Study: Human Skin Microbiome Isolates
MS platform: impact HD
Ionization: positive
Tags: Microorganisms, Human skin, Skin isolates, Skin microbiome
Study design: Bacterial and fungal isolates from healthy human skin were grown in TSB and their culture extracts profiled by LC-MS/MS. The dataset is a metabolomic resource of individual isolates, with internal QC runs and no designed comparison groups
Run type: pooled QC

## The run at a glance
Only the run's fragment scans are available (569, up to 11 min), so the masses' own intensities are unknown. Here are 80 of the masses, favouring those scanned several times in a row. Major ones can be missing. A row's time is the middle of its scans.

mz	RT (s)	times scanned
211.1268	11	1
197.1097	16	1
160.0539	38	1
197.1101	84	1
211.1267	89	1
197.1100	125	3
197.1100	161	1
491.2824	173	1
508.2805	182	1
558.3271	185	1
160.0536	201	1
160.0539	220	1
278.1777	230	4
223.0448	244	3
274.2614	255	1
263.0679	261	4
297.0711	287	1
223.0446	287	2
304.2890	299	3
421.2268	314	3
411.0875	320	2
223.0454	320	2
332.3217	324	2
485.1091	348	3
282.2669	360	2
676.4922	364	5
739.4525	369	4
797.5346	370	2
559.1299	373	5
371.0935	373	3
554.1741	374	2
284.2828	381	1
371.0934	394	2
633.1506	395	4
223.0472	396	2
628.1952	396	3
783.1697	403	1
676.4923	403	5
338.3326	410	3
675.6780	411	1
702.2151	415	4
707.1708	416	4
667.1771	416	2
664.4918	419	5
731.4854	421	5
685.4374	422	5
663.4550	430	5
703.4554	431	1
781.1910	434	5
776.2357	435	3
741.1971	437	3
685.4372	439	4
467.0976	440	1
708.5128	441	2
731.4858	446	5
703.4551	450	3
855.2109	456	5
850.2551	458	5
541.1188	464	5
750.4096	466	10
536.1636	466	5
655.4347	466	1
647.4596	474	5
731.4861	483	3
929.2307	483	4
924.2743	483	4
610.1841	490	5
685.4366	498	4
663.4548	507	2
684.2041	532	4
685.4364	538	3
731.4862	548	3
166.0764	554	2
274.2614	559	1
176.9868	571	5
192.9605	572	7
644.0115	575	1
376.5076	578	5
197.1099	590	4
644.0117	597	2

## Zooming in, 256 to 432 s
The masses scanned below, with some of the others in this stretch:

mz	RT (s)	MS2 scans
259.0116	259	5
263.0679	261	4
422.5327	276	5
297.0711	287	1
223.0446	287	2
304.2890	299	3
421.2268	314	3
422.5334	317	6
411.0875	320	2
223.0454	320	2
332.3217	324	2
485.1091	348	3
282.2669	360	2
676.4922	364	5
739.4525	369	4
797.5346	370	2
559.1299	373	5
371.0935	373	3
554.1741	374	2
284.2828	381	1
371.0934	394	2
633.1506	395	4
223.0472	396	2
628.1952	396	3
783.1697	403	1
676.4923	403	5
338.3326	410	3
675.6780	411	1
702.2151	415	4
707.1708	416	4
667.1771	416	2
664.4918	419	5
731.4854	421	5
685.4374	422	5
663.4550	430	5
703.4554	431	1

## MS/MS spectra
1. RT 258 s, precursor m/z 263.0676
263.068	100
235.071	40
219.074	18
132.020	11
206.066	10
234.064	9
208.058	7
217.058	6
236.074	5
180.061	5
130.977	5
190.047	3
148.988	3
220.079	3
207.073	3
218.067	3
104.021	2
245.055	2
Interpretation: Probably not a sample metabolite as such: calcium adduct ion, CaC9H16N2O3Na+. (p = 0.51)

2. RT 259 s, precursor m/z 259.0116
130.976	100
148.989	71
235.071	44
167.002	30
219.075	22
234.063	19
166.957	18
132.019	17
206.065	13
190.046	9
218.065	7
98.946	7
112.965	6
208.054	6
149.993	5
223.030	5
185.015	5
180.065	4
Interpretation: Reads as inorganic or metal-containing ion. This scan alone may not settle the call. (p = 0.55)

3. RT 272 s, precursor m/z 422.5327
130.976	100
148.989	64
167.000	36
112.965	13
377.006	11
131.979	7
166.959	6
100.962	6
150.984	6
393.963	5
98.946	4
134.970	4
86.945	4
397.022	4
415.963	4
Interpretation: Reads as inorganic or metal-containing ion. (p = 0.80)

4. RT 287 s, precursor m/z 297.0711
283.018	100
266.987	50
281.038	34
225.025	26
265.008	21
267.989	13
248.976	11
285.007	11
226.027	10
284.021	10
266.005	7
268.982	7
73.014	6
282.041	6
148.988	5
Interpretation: Reads as metal adduct ion. (p = 0.70)

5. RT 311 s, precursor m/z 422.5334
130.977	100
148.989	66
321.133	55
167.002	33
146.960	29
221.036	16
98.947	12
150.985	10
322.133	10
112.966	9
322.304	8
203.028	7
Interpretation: Reads as inorganic or metal-containing ion. This scan alone may not settle the call. (p = 0.78)

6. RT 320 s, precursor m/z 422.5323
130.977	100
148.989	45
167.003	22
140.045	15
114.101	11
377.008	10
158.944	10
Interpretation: Reads as inorganic or metal-containing ion. (p = 0.80)

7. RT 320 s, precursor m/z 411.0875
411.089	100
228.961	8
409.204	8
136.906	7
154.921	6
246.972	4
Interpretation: Reads as inorganic or metal-containing ion. (p = 0.80)

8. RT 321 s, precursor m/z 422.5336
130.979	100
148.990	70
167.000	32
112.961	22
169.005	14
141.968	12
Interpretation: Reads as inorganic or metal-containing ion. (p = 0.80)

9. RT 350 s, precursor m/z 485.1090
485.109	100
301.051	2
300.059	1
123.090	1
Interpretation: Reads as siloxane background ion. This scan alone may not settle the call. (p = 0.93)

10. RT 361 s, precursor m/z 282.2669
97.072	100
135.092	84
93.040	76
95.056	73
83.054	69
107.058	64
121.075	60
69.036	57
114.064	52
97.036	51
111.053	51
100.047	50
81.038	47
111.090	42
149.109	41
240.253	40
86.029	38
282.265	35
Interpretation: No annotation.

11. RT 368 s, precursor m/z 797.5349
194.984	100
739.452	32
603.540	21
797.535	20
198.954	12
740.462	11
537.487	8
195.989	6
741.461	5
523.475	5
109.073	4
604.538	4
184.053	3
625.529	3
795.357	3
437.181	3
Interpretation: Best ion formula, uncertain: C42H79NaO10P+. This ion alone may not settle the call. (p = 0.57).
Peak formulas, by exact mass:
537.487 C34H65O4+
739.452 C38H69NaO10P+
740.462 C38H70NaO10P+•
797.535 precursor

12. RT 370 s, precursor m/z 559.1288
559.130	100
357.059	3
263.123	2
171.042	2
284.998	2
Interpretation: Best ion formula, uncertain: C26H25ClN6NaO3S+. This scan alone may not settle the call. (p = 0.69).
Chance of each structure for C26H25ClN6O3S [M+Na]+:
N#CCCN(C1CCCC1)S(=O)(=O)c1ccc(Nc2ncc3c(n2)-c2ccc(Cl)cc2NC(=O)C3)cc1 0.08
[C-]#[N+]CCN(C1CCCC1)S(=O)(=O)c1ccc(Nc2ncc3c(n2)-c2ccc(Cl)cc2NC(=O)C3)cc1 0.03
none of these 0.89

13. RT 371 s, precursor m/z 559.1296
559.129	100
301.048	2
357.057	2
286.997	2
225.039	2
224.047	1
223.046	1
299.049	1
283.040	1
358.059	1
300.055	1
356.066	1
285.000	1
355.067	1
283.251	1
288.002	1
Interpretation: Best ion formula, uncertain: C26H25ClN6NaO3S+. This scan alone may not settle the call. (p = 0.69).
Chance of each structure for C26H25ClN6O3S [M+Na]+:
N#CCCN(C1CCCC1)S(=O)(=O)c1ccc(Nc2ncc3c(n2)-c2ccc(Cl)cc2NC(=O)C3)cc1 0.08
[C-]#[N+]CCN(C1CCCC1)S(=O)(=O)c1ccc(Nc2ncc3c(n2)-c2ccc(Cl)cc2NC(=O)C3)cc1 0.03
none of these 0.89
Peak formulas, by exact mass:
223.046 C6H9ClN6Na+
225.039 C9H6N4NaO2+
559.129 precursor

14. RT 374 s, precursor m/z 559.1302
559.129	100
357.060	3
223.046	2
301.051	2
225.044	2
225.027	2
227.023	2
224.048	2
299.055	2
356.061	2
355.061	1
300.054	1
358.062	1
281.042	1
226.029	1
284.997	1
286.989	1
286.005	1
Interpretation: Best ion formula, uncertain: C26H25ClN6NaO3S+. This scan alone may not settle the call. (p = 0.69).
Chance of each structure for C26H25ClN6O3S [M+Na]+:
N#CCCN(C1CCCC1)S(=O)(=O)c1ccc(Nc2ncc3c(n2)-c2ccc(Cl)cc2NC(=O)C3)cc1 0.08
[C-]#[N+]CCN(C1CCCC1)S(=O)(=O)c1ccc(Nc2ncc3c(n2)-c2ccc(Cl)cc2NC(=O)C3)cc1 0.03
none of these 0.89
Peak formulas, by exact mass:
299.055 C15H8N4NaO2+
559.129 precursor

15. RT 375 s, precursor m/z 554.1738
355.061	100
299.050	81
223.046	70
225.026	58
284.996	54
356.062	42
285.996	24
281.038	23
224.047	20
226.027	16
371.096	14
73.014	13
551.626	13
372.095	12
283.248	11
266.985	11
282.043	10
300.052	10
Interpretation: Best ion formula, uncertain: C26H29ClN7O3S+. This ion alone may not settle the call. (p = 0.61).
Peak formulas, by exact mass:
372.095 C21H21ClO2S+•

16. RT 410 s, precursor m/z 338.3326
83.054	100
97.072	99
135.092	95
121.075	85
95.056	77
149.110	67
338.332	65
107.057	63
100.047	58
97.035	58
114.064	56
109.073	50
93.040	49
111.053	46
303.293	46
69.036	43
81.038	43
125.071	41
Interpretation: Unknown.

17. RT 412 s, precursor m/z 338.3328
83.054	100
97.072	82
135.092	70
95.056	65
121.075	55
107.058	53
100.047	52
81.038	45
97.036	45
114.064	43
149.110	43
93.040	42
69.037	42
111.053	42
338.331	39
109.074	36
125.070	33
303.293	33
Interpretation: Unknown.

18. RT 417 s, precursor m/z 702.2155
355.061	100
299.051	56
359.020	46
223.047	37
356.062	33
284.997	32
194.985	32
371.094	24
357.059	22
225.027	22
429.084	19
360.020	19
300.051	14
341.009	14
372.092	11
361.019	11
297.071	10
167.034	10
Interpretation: Candidate ion formulas, none certain: C32H36N3O15+, score 0.33.

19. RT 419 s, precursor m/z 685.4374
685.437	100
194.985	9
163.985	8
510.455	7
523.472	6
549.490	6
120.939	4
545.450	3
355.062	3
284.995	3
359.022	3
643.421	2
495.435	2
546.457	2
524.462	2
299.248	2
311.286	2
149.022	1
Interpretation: Ion formula C42H63NaO4P+; adduct and structure open. This ion alone may not settle the call.

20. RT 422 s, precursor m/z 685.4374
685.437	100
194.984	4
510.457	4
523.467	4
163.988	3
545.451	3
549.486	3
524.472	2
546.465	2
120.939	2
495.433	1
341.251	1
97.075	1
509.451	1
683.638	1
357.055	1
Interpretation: Ion formula C42H63NaO4P+; adduct and structure open. This ion alone may not settle the call.

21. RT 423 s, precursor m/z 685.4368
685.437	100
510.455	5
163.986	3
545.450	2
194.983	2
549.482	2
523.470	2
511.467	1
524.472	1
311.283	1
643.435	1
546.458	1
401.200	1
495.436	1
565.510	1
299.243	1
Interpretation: Ion formula C42H63NaO4P+; adduct and structure open. This ion alone may not settle the call.

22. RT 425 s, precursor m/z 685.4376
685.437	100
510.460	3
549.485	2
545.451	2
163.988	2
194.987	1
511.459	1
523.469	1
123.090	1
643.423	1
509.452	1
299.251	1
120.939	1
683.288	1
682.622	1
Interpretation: Ion formula C42H63NaO4P+; adduct and structure open. This ion alone may not settle the call.

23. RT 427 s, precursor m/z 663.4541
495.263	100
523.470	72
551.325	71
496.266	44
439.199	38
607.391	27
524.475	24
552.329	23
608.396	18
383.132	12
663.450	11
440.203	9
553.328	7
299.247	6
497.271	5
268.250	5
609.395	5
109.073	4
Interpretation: Tentatively Tris(2,4-di-tert-butylphenyl)phosphate, CC(C)(C)c1ccc(OP(=O)(Oc2ccc(C(C)(C)C)cc2C(C)(C)C)Oc2ccc(C(C)(C)C)cc2C(C)(C)C)c(C(C)(C)C)c1 (C42H63O4P, [M+H]+).

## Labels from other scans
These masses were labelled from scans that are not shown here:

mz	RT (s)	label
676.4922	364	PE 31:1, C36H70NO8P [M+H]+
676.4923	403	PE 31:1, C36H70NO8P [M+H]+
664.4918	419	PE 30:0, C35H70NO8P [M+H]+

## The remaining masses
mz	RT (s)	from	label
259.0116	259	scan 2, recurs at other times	probably an inorganic or metal-containing ion (perhaps background, or a peak's tail)
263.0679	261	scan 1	probably a calcium adduct ion
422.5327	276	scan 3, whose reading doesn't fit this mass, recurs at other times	unknown (perhaps background, or a peak's tail)
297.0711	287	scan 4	probably a metal adduct ion
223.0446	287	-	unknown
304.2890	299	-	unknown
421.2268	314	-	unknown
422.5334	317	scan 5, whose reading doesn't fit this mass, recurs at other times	unknown (perhaps background, or a peak's tail)
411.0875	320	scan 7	probably an inorganic or metal-containing ion
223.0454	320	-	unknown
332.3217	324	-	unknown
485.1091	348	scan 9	probably a siloxane background ion
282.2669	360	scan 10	unknown
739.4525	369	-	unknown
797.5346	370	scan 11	tentatively C42H79NaO10P+
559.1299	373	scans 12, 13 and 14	tentatively C26H25ClN6NaO3S+
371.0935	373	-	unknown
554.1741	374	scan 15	tentatively C26H29ClN7O3S+
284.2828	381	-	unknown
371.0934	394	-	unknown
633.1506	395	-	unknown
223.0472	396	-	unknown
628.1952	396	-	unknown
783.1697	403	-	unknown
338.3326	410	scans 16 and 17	unknown
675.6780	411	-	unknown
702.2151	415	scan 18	unknown
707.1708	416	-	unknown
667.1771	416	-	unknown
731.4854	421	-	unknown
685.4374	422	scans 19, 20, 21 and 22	probably C42H63NaO4P+
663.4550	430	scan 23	tentatively Tris(2,4-di-tert-butylphenyl)phosphate, C42H63O4P [M+H]+, usually a lab contaminant
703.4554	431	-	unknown